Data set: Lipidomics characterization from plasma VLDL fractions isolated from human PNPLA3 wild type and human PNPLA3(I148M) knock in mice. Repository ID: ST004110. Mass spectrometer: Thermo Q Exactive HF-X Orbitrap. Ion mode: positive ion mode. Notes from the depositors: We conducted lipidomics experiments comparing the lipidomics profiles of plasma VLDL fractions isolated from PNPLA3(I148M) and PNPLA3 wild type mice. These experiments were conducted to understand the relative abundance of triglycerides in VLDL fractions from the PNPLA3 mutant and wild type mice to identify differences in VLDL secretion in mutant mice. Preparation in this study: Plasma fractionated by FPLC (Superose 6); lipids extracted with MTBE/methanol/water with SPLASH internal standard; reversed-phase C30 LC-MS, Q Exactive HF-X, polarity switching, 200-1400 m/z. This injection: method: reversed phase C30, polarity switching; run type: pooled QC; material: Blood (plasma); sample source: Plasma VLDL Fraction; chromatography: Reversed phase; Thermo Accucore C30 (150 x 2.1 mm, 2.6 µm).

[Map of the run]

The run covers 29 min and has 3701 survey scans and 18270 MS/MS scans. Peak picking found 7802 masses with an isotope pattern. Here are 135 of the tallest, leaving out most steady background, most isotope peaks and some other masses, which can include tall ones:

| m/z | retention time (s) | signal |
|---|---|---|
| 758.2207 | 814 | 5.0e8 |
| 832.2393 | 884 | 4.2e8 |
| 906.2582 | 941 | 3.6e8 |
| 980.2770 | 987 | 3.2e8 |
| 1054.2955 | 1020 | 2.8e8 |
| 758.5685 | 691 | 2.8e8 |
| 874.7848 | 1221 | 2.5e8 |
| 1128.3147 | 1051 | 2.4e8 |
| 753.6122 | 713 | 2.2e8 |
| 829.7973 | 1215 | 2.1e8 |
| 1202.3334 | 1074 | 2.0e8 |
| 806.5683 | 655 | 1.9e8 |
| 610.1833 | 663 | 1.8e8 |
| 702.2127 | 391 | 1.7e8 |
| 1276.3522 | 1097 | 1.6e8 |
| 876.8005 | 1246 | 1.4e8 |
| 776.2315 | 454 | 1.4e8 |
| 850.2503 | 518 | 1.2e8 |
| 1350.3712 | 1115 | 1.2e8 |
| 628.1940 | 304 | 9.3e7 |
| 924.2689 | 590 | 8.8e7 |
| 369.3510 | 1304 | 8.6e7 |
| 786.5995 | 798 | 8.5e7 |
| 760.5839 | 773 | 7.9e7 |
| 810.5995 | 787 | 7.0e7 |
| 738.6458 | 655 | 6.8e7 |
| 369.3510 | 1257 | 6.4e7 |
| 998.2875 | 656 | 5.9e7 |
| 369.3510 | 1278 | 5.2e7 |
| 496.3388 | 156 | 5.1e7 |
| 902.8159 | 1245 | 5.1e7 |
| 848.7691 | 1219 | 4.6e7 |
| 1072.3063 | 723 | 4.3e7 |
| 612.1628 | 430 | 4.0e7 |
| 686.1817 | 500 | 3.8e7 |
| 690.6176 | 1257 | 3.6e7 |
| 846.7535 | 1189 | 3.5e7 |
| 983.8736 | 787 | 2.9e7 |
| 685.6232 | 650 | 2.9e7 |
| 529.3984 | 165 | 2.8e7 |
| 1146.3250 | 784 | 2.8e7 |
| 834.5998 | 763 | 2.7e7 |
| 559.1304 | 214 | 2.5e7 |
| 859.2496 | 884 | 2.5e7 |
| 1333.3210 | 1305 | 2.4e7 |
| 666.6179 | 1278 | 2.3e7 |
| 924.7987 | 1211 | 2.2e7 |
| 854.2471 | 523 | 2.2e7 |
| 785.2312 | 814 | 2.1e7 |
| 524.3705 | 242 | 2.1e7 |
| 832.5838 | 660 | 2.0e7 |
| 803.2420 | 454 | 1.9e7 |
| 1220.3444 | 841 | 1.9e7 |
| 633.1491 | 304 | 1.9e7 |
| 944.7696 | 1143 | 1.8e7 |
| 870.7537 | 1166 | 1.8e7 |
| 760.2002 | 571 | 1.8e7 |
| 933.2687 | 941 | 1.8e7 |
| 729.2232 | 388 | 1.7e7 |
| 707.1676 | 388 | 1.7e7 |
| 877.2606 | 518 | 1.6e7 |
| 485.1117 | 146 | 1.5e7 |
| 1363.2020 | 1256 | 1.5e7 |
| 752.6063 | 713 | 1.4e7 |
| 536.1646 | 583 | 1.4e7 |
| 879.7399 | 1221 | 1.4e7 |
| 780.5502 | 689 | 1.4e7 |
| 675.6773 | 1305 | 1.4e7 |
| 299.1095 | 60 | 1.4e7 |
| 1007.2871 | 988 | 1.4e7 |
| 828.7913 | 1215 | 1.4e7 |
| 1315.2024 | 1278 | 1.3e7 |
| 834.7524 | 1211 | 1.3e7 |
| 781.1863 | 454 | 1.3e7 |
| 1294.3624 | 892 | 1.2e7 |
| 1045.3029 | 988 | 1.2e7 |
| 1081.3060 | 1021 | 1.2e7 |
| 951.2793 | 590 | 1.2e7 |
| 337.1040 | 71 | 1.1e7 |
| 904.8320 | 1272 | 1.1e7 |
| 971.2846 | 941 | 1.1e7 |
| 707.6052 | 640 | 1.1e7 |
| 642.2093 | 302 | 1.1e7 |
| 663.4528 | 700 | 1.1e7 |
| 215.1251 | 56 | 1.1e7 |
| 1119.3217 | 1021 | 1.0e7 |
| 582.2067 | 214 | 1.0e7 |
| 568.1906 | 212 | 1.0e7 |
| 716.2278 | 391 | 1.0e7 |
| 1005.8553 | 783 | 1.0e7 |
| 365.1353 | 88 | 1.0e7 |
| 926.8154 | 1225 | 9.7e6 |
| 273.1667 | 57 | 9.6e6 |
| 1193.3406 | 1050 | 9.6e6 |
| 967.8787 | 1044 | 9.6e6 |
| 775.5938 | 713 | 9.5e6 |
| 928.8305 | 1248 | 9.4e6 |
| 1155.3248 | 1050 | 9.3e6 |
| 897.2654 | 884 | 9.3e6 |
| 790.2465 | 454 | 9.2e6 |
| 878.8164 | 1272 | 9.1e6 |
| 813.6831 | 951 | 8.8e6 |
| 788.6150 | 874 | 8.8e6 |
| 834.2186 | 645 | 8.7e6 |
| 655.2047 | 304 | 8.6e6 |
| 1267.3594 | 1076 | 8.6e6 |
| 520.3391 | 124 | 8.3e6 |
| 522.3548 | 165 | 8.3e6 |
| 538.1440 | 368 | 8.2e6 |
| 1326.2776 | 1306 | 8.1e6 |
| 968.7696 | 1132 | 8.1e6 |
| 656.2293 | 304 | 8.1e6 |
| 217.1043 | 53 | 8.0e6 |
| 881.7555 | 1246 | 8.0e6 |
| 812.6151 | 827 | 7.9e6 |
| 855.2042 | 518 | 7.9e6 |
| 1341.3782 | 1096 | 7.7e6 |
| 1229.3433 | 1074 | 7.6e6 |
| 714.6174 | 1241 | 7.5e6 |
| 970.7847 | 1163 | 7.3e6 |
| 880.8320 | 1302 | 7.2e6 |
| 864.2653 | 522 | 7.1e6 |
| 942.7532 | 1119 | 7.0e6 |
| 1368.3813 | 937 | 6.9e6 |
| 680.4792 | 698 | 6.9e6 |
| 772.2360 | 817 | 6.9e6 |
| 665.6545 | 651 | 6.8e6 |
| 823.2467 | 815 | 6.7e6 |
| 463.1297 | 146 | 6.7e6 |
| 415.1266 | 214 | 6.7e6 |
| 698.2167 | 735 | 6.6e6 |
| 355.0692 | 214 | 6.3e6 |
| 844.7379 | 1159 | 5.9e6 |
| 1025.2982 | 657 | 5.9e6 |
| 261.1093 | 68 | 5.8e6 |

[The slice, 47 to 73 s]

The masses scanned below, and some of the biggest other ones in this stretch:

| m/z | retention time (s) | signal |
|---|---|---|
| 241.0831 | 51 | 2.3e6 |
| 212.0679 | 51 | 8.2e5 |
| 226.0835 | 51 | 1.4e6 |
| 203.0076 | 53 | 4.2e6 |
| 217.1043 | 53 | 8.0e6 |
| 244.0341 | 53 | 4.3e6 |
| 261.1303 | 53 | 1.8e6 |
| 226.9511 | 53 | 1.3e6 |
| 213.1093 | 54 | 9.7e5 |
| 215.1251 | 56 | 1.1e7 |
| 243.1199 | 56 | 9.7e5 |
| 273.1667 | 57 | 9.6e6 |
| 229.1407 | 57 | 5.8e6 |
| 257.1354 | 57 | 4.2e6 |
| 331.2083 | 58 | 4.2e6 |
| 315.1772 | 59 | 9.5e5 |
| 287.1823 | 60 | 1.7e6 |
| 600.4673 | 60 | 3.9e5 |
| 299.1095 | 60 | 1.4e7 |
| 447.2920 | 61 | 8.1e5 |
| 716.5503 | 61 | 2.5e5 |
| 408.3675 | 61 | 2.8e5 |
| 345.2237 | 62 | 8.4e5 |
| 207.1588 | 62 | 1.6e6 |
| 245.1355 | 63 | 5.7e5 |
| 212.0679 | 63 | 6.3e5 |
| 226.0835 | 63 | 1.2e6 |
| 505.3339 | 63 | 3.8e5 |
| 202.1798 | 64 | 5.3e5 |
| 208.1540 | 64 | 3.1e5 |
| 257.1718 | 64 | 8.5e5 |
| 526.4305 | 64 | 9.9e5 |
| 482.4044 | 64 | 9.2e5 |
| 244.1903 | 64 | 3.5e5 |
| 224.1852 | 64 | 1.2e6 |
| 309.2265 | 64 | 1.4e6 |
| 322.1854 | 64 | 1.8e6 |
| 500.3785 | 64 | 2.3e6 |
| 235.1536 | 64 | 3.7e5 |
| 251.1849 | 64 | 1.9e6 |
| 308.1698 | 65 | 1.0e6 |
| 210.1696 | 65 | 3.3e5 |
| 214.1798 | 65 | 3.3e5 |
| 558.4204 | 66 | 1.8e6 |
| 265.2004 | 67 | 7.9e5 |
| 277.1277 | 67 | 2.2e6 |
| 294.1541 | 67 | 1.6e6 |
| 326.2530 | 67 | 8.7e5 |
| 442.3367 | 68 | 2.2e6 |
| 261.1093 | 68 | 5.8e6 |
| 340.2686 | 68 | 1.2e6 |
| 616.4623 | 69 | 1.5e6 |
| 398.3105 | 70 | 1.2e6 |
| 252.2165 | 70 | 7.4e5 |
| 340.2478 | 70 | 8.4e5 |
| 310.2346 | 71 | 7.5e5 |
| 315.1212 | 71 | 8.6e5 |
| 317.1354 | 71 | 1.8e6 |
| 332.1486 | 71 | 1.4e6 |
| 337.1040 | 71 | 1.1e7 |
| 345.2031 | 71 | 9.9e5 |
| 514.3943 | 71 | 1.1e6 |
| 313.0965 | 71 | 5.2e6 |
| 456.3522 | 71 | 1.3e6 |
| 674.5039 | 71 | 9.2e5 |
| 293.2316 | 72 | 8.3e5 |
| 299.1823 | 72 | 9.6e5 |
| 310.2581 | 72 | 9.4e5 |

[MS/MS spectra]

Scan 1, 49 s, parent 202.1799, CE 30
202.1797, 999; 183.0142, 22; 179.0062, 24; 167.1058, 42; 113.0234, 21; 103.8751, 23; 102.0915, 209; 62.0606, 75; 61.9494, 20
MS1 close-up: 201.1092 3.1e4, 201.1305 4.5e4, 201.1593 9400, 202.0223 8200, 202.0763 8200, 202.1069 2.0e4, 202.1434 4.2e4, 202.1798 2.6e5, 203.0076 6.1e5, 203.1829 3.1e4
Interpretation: [M+H]+ of C11H23NO2; a weak lead is 4-Hydroxy-1-(2-hydroxyethyl)-2,2,6,6-tetramethylpiperidine, CC1(C)CC(O)CC(C)(C)N1CCO or something close to it. This spectrum alone may not be enough to confirm it. Confidence 0.57.
Annotated peaks:
- m/z 62.0606 C2H8NO+ loss of C9H16O
- m/z 102.0915 C5H12NO+ loss of C6H12O
- m/z 202.1797 C11H24NO2+ precursor
Ranked candidates for C11H23NO2 [M+H]+:
- 4-Hydroxy-1-(2-hydroxyethyl)-2,2,6,6-tetramethylpiperidine, CC1(C)CC(O)CC(C)(C)N1CCO 0.41
- something else 0.59

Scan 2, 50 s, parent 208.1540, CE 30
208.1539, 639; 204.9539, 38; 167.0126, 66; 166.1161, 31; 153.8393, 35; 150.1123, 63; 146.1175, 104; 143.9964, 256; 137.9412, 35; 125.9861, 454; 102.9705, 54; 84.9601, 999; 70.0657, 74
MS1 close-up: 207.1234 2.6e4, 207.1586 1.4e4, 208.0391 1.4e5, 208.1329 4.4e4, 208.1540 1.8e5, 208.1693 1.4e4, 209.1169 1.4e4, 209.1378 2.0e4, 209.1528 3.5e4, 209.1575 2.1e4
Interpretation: Ion formula probably C9H22NO4+. This spectrum alone may not be enough to confirm it. Some main peaks are unassigned, so the spectrum may be mixed. The spectrum may be mixed.

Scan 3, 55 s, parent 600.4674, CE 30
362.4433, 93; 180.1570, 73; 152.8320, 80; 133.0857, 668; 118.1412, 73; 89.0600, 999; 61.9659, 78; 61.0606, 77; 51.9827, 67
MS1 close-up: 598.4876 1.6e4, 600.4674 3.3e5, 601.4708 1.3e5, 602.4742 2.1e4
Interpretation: [M+NH4]+ of C30H62O10; a weak lead is Polidocanol, CCCCCCCCCCCCOCCOCCOCCOCCOCCOCCOCCOCCOCCO or something close to it. Confidence 0.56.
Annotated peaks:
- m/z 89.0600 C4H9O2+
- m/z 133.0857 C6H13O3+

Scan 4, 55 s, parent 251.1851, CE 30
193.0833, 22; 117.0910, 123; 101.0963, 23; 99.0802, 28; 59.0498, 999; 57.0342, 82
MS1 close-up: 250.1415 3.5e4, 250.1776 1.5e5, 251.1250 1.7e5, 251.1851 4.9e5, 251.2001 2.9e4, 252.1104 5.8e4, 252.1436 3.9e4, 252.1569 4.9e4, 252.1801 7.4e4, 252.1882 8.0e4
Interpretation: Tentatively Tetrapropylene glycol, CC(O)COC(C)COC(C)COC(C)CO (C12H26O5, [M+H]+). Confidence 0.52.
Annotated peaks:
- m/z 57.0342 C3H5O+
- m/z 59.0498 C3H7O+ loss of C9H20O4
- m/z 117.0910 C6H13O2+ loss of C6H14O3
Ranked candidates for C12H26O5 [M+H]+:
- Tetrapropylene glycol, CC(O)COC(C)COC(C)COC(C)CO 0.52
- CC(O)COCC(C)OC(C)COCC(C)O 0.07
- 1-[2-[2-(2-hydroxypropoxy)propoxy]propoxy]propan-2-ol, CC(O)COCC(C)OCC(C)OCC(C)O 0.06
- 3-[3-[3-(3-hydroxypropoxy)propoxy]propoxy]propan-1-ol, OCCCOCCCOCCCOCCCO 0.04
- something else 0.31

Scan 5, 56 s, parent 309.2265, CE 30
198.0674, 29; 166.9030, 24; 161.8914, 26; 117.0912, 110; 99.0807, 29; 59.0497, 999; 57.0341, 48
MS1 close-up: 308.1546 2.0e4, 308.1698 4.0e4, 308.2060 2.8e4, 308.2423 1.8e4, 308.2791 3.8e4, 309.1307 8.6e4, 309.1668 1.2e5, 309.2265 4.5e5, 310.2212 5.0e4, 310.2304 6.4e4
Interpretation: Likely formula C15H32O6 ([M+H]+, ion C15H33O6+). Confidence 1.00. Class: Organooxygen compounds.
Annotated peaks:
- m/z 57.0341 C3H5O+
- m/z 59.0497 C3H7O+
- m/z 117.0912 C6H13O2+ loss of C9H20O4
Ranked candidates for C15H32O6 [M+H]+:
- PPG (5), CC(O)COC(C)COC(C)COC(C)COC(C)CO 0.28
- CC(O)COCC(C)OC(C)COCC(C)OC(C)CO 0.08
- CC(O)COC(C)COCC(C)OCC(C)OCC(C)O 0.04
- OCCCOCCCOCCCOCCCOCCCO 0.03
- something else 0.57

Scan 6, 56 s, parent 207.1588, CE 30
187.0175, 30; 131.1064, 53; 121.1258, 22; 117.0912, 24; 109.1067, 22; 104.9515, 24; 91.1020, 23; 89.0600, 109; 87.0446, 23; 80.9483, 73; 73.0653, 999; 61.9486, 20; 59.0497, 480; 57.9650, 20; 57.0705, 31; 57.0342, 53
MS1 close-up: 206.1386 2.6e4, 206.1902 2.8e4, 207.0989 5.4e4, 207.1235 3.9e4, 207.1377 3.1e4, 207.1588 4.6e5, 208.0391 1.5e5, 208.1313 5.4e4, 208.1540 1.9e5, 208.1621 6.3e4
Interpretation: Likely formula C10H22O4 ([M+H]+, ion C10H23O4+). Confidence 0.97. Class: Organooxygen compounds.
Annotated peaks:
- m/z 57.0342 C3H5O+
- m/z 59.0497 C3H7O+ loss of C7H16O3
- m/z 73.0653 C4H9O+ loss of C6H14O3
- m/z 89.0600 C4H9O2+ loss of C6H14O2
- m/z 131.1064 C7H15O2+ loss of C3H8O2
Ranked candidates for C10H22O4 [M+H]+:
- COCC(C)OCC(C)OCC(C)O 0.23
- 3-[3-(3-methoxypropoxy)propoxy]propan-1-ol, COCCCOCCCOCCCO 0.05
- 1-[1-(2-methoxypropoxy)propan-2-yloxy]propan-2-ol, COC(C)COCC(C)OCC(C)O 0.03
- something else 0.69

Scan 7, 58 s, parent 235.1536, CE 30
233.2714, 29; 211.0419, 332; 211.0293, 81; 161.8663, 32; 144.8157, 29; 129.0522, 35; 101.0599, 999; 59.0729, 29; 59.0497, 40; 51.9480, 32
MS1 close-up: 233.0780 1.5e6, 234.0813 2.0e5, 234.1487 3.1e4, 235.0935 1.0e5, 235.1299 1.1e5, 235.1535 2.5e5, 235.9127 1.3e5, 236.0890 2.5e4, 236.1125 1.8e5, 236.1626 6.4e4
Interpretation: Ion formula probably C11H23O5+. Confidence 0.65.
Annotated peaks:
- m/z 59.0497 C3H7O+ loss of C8H16O4
- m/z 101.0599 C5H9O2+ loss of C6H14O3

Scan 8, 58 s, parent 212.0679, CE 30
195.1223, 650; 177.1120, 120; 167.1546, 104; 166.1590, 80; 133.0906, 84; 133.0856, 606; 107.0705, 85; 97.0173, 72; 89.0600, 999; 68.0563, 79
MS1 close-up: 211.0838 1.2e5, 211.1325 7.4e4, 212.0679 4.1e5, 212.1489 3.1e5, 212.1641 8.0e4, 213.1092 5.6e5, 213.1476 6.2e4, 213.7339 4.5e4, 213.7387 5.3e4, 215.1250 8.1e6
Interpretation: Low-mass fragments fit 133.0856 C6H13O3+, 107.0705 C4H11O3+, 89.0600 C4H9O2+.

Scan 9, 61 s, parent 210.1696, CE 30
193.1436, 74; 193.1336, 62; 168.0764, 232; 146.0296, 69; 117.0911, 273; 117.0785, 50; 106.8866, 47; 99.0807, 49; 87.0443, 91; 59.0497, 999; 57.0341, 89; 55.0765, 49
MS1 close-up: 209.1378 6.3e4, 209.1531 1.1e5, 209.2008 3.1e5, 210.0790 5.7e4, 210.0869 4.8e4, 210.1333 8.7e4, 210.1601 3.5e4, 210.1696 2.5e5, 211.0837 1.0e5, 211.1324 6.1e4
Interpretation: Likely formula C9H20O4 ([M+NH4]+, ion C9H24NO4+). Confidence 0.94.
Annotated peaks:
- m/z 57.0341 C3H5O+
- m/z 59.0497 C3H7O+
- m/z 87.0443 C4H7O2+
- m/z 99.0807 C6H11O+
- m/z 117.0911 C6H13O2+
- m/z 193.1436 C9H21O4+ loss of NH3
Ranked candidates for C9H20O4 [M+NH4]+:
- 1-[2-(2-hydroxypropoxy)propoxy]propan-2-ol, CC(O)COCC(C)OCC(C)O 0.14
- 3-[3-(3-hydroxypropoxy)propoxy]propan-1-ol, OCCCOCCCOCCCO 0.12
- 2-[2-(2-hydroxypropoxy)propoxy]propan-1-ol, CC(O)COC(C)COC(C)CO 0.07
- something else 0.67

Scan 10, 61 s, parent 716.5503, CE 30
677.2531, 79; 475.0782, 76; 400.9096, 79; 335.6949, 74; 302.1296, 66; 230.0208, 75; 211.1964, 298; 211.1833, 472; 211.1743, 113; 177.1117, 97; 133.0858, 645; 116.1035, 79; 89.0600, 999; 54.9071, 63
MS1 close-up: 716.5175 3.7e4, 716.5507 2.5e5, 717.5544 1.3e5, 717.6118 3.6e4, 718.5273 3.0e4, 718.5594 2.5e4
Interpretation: Ion formula probably C36H78NO12+. This spectrum alone may not be enough to confirm it. Confidence 0.68.
Annotated peaks:
- m/z 89.0600 C4H9O2+
- m/z 133.0858 C6H13O3+
- m/z 177.1117 C8H17O4+
Ranked candidates for C36H74O12 [M+NH4]+:
- CCCCCCCCCCCCCCOCCOCCOCCOCCOCCOCCOCCOCCOCCOCCOCCO 0.29
- something else 0.71

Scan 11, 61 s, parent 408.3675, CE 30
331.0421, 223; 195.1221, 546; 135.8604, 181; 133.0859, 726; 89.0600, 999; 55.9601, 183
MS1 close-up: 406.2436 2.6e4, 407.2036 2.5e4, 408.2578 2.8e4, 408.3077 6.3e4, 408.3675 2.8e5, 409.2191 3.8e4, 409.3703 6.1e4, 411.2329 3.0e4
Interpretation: [M+NH4]+ of C22H46O5; a weak lead is 2-[2-[2-(2-tetradecoxyethoxy)ethoxy]ethoxy]ethanol, CCCCCCCCCCCCCCOCCOCCOCCOCCO or something close to it. Confidence 0.51. Class: Organooxygen compounds.
Annotated peaks:
- m/z 195.1221 C8H19O5+
Ranked candidates for C22H46O5 [M+NH4]+:
- 2-[2-[2-(2-tetradecoxyethoxy)ethoxy]ethoxy]ethanol, CCCCCCCCCCCCCCOCCOCCOCCOCCO 0.37
- something else 0.63

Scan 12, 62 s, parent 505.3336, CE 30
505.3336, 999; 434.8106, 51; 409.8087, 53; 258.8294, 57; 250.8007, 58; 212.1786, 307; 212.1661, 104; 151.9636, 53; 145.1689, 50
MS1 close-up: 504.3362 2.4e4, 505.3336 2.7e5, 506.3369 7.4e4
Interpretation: The ion is C24H50NaO9+. This ion alone may not settle the call.

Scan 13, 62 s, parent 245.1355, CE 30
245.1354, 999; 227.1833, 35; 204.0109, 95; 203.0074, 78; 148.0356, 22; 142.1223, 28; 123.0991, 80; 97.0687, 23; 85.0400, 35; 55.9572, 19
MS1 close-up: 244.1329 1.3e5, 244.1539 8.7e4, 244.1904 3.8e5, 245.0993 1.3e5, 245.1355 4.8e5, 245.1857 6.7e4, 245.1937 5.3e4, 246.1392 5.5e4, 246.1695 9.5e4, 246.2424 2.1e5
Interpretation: Low-mass fragments fit 142.1223 C8H16NO+.

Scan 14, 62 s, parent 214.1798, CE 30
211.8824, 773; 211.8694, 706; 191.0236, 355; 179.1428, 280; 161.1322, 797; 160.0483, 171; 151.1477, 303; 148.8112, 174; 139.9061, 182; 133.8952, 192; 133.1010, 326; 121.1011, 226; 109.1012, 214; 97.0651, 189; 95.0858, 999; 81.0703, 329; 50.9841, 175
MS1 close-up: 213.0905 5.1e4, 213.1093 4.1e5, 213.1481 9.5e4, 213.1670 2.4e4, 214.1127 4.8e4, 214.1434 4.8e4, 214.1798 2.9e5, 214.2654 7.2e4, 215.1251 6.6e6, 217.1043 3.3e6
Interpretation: The ion is C12H24NO2+. Confidence 0.94.
Annotated peaks:
- m/z 81.0703 C6H9+ loss of C6H15NO2
- m/z 95.0858 C7H11+ loss of C5H13NO2
- m/z 97.0651 C6H9O+ loss of C6H15NO
- m/z 109.1012 C8H13+ loss of C4H11NO2
- m/z 121.1011 C9H13+
- m/z 133.1010 C10H13+
- m/z 151.1477 C11H19+ loss of CH5NO2
- m/z 161.1322 C12H17+ loss of 2 H2O + NH3
- m/z 179.1428 C12H19O+ loss of H2O + NH3
Ranked candidates for C12H23NO2 [M+H]+:
- 2-[1-(1-amino-2-methylpropyl)cyclohexyl]acetic acid, CC(C)C(N)C1(CC(=O)O)CCCCC1 0.14
- something else 0.86

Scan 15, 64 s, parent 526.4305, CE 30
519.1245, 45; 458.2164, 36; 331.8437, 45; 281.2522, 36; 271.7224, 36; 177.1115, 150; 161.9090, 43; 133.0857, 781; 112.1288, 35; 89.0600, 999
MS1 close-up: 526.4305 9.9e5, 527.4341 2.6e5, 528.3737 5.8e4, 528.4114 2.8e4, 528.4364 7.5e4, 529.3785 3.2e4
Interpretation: Likely formula C27H56O8 ([M+NH4]+, ion C27H60NO8+). Confidence 0.95. Class: Organooxygen compounds.
Ranked candidates for C27H56O8 [M+NH4]+:
- CCCCCCCCCCCCCOCCOCCOCCOCCOCCOCCOCCO 0.19
- CCCCCCCCCCCC(C)OCCOCCOCCOCCOCCOCCOCCO (in silico) 0.10
- something else 0.71

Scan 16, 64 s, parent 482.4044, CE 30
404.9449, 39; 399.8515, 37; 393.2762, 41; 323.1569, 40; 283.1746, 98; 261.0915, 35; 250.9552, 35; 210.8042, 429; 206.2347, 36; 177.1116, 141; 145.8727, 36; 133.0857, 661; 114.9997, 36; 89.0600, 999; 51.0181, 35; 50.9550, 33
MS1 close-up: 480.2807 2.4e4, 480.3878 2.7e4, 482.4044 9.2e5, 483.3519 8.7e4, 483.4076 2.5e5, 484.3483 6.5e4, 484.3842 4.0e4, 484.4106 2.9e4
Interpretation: Likely formula C25H52O7 ([M+NH4]+, ion C25H56NO7+). Confidence 0.94. Class: Organooxygen compounds.
Annotated peaks:
- m/z 283.1746 C12H27O7+ loss of C13H29N
Ranked candidates for C25H52O7 [M+NH4]+:
- CCCCCCCCCCCCCOCCOCCOCCOCCOCCOCCO 0.50
- something else 0.50

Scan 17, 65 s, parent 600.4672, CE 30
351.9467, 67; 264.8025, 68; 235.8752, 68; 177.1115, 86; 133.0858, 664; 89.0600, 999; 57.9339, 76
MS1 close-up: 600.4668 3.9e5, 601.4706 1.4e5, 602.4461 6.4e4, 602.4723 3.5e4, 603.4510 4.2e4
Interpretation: [M+NH4]+ of C30H62O10: Polidocanol, CCCCCCCCCCCCOCCOCCOCCOCCOCCOCCOCCOCCOCCO, or an isomer much like it. Confidence 0.96. Class: Organooxygen compounds.
Annotated peaks:
- m/z 89.0600 C4H9O2+
- m/z 133.0858 C6H13O3+
- m/z 177.1115 C8H17O4+
Ranked candidates for C30H62O10 [M+NH4]+:
- Polidocanol, CCCCCCCCCCCCOCCOCCOCCOCCOCCOCCOCCOCCOCCO 0.43
- something else 0.57

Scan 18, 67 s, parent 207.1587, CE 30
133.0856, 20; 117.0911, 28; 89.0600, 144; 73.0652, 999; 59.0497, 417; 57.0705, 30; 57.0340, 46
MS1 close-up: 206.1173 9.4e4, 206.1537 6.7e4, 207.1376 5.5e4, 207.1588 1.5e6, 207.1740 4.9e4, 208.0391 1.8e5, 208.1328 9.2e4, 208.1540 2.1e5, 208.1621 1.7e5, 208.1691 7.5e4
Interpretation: Likely formula C10H22O4 ([M+H]+, ion C10H23O4+). Confidence 0.98.
Annotated peaks:
- m/z 57.0340 C3H5O+
- m/z 59.0497 C3H7O+ loss of C7H16O3
- m/z 73.0652 C4H9O+ loss of C6H14O3
- m/z 89.0600 C4H9O2+ loss of C6H14O2
Ranked candidates for C10H22O4 [M+H]+:
- COCC(C)OCC(C)OCC(C)O 0.23
- 3-[3-(3-methoxypropoxy)propoxy]propan-1-ol, COCCCOCCCOCCCO 0.05
- 1-[1-(2-methoxypropoxy)propan-2-yloxy]propan-2-ol, COC(C)COCC(C)OCC(C)O 0.03
- something else 0.69

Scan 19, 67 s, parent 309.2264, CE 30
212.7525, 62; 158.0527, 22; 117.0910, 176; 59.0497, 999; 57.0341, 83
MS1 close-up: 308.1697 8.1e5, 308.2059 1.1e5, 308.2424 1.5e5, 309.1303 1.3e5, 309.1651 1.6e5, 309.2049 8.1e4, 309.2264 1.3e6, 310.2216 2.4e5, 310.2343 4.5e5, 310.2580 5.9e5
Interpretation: Likely formula C15H32O6 ([M+H]+, ion C15H33O6+). Confidence 0.98.
Annotated peaks:
- m/z 57.0341 C3H5O+
- m/z 59.0497 C3H7O+
- m/z 117.0910 C6H13O2+ loss of C9H20O4
Ranked candidates for C15H32O6 [M+H]+:
- PPG (5), CC(O)COC(C)COC(C)COC(C)COC(C)CO 0.28
- CC(O)COCC(C)OC(C)COCC(C)OC(C)CO 0.08
- CC(O)COC(C)COCC(C)OCC(C)OCC(C)O 0.04
- OCCCOCCCOCCCOCCCOCCCO 0.03
- something else 0.57

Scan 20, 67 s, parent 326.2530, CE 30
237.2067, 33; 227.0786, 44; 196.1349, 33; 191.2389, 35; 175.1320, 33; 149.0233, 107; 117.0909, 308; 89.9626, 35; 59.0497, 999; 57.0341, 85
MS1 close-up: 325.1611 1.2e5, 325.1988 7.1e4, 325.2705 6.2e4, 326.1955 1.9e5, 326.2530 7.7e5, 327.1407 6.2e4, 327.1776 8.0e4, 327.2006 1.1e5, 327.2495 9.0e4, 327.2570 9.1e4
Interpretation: Elutes with scan 5, and the two masses fit one molecule, C15H32O6, as [M+H]+ there and [M+NH4]+ here. Tentatively PPG (5), CC(O)COC(C)COC(C)COC(C)COC(C)CO (C15H32O6, [M+NH4]+). Confidence 0.69.
Annotated peaks:
- m/z 57.0341 C3H5O+
- m/z 59.0497 C3H7O+
- m/z 117.0909 C6H13O2+
Ranked candidates for C15H32O6 [M+NH4]+:
- PPG (5), CC(O)COC(C)COC(C)COC(C)COC(C)CO 0.69
- OCCCOCCCOCCCOCCCOCCCO 0.09
- CC(O)COCC(C)OC(C)COCC(C)OC(C)CO 0.03
- something else 0.19

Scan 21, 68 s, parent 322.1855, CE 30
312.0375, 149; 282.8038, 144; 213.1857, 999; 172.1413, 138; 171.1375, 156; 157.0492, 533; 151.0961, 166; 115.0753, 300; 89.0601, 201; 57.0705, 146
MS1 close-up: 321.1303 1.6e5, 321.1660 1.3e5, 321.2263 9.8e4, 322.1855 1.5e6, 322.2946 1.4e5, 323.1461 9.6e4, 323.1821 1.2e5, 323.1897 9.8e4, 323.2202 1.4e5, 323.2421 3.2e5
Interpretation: Low-mass fragments fit 115.0753 C6H11O2+, 89.0601 C4H9O2+.

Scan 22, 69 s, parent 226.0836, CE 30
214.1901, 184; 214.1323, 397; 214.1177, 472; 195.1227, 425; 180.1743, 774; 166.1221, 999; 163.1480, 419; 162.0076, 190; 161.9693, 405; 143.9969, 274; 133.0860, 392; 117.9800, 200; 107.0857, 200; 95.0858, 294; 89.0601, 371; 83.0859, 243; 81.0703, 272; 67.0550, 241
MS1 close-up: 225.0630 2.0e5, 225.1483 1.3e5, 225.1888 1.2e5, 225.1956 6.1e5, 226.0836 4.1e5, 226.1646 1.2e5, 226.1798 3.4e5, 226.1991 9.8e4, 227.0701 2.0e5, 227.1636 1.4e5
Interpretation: Low-mass fragments fit 133.0860 C6H13O3+, 107.0857 C8H11+, 95.0858 C7H11+, 89.0601 C4H9O2+, 83.0859 C6H11+, 81.0703 C6H9+. The spectrum may be mixed.

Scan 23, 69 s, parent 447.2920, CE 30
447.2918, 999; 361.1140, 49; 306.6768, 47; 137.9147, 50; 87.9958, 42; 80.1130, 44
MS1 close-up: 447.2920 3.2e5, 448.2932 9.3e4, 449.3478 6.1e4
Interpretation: The ion is C21H44NaO8+. This ion alone may not settle the call.

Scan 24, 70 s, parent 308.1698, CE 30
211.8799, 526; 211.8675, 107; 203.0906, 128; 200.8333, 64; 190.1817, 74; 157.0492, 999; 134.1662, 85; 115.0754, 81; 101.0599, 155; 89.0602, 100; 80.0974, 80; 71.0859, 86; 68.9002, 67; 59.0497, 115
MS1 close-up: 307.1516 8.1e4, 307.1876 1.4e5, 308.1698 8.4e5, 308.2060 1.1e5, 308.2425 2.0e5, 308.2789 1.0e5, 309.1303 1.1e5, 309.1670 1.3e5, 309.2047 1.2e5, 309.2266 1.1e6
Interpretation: Low-mass fragments fit 115.0754 C6H11O2+, 101.0599 C5H9O2+, 89.0602 C4H9O2+, 71.0859 C5H11+, 59.0497 C3H7O+.

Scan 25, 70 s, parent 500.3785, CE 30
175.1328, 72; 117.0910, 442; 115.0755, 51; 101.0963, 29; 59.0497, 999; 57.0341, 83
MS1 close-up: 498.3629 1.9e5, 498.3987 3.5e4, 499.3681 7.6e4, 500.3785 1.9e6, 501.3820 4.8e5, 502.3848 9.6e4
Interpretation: [M+NH4]+ of C24H50O9, probably PPG (8), CC(O)COC(C)COC(C)COC(C)COC(C)COC(C)COC(C)COC(C)CO. Confidence 0.72.
Annotated peaks:
- m/z 57.0341 C3H5O+
- m/z 59.0497 C3H7O+
- m/z 115.0755 C6H11O2+
- m/z 117.0910 C6H13O2+
- m/z 175.1328 C9H19O3+
Ranked candidates for C24H50O9 [M+NH4]+:
- PPG (8), CC(O)COC(C)COC(C)COC(C)COC(C)COC(C)COC(C)COC(C)CO 0.72
- CC(O)COC(C)COC(C)COC(C)COCC(C)OCC(C)OCC(C)OCC(C)O 0.06
- something else 0.22

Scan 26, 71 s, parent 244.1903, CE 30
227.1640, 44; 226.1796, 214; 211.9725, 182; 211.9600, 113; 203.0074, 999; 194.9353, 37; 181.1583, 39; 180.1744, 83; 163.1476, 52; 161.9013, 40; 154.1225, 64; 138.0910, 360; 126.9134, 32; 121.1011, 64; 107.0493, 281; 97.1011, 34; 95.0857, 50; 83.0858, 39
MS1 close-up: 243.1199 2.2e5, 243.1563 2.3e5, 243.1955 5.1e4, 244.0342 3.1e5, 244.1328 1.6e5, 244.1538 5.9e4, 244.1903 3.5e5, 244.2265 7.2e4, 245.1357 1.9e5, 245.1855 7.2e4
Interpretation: Ion formula probably C13H26NO3+. This spectrum alone may not be enough to confirm it. Some main peaks are unassigned, so the spectrum may be mixed. The spectrum may be mixed.

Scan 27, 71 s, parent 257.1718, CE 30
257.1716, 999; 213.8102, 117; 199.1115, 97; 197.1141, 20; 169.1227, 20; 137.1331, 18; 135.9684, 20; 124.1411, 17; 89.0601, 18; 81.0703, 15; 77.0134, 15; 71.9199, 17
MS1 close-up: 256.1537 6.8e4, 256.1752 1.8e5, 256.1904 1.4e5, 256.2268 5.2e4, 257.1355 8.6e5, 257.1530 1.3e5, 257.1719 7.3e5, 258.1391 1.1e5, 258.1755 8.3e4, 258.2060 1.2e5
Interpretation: Low-mass fragments fit 89.0601 C4H9O2+. The spectrum may be mixed.

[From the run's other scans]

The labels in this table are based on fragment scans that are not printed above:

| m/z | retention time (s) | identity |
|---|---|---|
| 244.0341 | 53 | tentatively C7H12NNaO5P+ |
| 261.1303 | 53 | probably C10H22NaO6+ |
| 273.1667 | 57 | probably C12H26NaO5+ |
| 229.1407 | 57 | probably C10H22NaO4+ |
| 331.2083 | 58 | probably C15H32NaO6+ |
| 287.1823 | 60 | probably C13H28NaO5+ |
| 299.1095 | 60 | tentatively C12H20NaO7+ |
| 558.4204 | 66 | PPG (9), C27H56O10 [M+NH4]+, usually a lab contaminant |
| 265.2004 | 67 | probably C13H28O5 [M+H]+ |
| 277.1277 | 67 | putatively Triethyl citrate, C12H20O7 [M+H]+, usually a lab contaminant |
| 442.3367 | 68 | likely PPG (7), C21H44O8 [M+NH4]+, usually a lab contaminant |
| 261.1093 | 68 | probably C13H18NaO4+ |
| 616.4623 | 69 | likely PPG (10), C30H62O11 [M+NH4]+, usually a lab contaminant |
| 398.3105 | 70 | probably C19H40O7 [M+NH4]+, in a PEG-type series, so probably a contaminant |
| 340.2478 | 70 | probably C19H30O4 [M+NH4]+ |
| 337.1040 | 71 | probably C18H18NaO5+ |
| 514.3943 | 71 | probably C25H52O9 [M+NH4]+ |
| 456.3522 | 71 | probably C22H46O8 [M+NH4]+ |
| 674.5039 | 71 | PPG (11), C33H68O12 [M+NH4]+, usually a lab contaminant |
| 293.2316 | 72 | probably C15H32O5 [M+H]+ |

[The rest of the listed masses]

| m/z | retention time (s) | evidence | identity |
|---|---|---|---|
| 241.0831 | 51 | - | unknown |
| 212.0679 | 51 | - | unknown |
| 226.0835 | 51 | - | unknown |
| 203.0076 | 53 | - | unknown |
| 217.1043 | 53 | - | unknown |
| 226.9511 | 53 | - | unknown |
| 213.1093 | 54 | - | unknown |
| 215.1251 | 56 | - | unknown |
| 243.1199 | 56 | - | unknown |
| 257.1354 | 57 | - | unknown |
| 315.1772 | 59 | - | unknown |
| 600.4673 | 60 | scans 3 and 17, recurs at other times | Polidocanol or an isomer, C30H62O10 [M+NH4]+, usually a lab contaminant (perhaps background, or a peak's tail) |
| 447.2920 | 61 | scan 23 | probably C21H44NaO8+ |
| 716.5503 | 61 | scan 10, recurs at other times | tentatively C36H78NO12+ (perhaps background, or a peak's tail) |
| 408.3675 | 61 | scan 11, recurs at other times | tentatively 2-[2-[2-(2-tetradecoxyethoxy)ethoxy]ethoxy]ethanol or an isomer, C22H46O5 [M+NH4]+, usually a lab contaminant (perhaps background, or a peak's tail) |
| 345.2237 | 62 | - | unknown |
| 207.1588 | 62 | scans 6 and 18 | probably C10H22O4 [M+H]+ |
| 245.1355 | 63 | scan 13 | unknown |
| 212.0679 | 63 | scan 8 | unknown |
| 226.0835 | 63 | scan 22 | unknown |
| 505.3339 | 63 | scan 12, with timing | probably [M+Na]+ of the molecule that gives 500.3785 (likely PPG (8)), usually a lab contaminant |
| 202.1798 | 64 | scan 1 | tentatively 4-Hydroxy-1-(2-hydroxyethyl)-2,2,6,6-tetramethylpiperidine or an isomer, C11H23NO2 [M+H]+, usually a lab contaminant |
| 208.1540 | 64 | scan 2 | tentatively C9H22NO4+ (the spectrum may be mixed) |
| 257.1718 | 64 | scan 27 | unknown |
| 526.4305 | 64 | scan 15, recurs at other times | probably C27H56O8 [M+NH4]+ (perhaps background, or a peak's tail) |
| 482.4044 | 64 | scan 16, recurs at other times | probably C25H52O7 [M+NH4]+ (perhaps background, or a peak's tail) |
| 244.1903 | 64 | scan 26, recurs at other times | tentatively C13H26NO3+ (the spectrum may be mixed) (perhaps background, or a peak's tail) |
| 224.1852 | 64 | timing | probably [M+NH4]+ of the molecule that gives 207.1588 (C10H22O4) |
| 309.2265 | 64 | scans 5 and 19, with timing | probably [M+H]+ of the molecule that gives 326.2530 (tentatively PPG (5)), usually a lab contaminant |
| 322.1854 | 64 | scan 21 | unknown |
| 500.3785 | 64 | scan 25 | likely PPG (8), C24H50O9 [M+NH4]+, usually a lab contaminant |
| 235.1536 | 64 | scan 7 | tentatively C11H23O5+ |
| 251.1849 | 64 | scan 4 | tentatively Tetrapropylene glycol, C12H26O5 [M+H]+, usually a lab contaminant |
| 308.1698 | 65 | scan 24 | unknown |
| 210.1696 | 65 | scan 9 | probably C9H20O4 [M+NH4]+ |
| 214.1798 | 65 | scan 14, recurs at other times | C12H24NO2+ (perhaps background, or a peak's tail) |
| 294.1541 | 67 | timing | probably [M+NH4]+ of the molecule that gives 277.1277 (putatively Triethyl citrate), usually a lab contaminant |
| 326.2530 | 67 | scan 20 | tentatively PPG (5), C15H32O6 [M+NH4]+, usually a lab contaminant |
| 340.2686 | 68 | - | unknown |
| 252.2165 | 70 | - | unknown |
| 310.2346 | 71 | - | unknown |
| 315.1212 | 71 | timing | probably [M+H]+ of the molecule that gives 337.1040 (C18H18O5) |
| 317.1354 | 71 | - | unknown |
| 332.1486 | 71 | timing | probably [M+NH4]+ of the molecule that gives 337.1040 (C18H18O5) |
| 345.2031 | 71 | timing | probably [M+Na]+ of the molecule that gives 340.2478 (C19H30O4) |
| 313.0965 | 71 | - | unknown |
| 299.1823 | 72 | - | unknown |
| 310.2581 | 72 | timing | probably [M+NH4]+ of the molecule that gives 293.2316 (C15H32O5) |

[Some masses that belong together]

- At 62 s, 2 masses probably come from one molecule, C10H22O4: 207.1588 [M+H]+ and 224.1852 [M+NH4]+.
- At 64 s, 2 masses probably come from one molecule, likely PPG (8) (C24H50O9), usually a lab contaminant: 500.3785 [M+NH4]+ and 505.3339 [M+Na]+.
- At 67 s, 2 masses probably come from one molecule, putatively Triethyl citrate (C12H20O7), usually a lab contaminant: 277.1277 [M+H]+ and 294.1541 [M+NH4]+.
- At 67 s, 2 masses probably come from one molecule, tentatively PPG (5) (C15H32O6), usually a lab contaminant: 326.2530 [M+NH4]+ and 309.2265 [M+H]+.
- At 70 s, 2 masses probably come from one molecule, C19H30O4: 340.2478 [M+NH4]+ and 345.2031 [M+Na]+.
- At 71 s, 3 masses probably come from one molecule, C18H18O5: 337.1040 [M+Na]+, 315.1212 [M+H]+ and 332.1486 [M+NH4]+.
- At 72 s, 2 masses probably come from one molecule, C15H32O5: 293.2316 [M+H]+ and 310.2581 [M+NH4]+.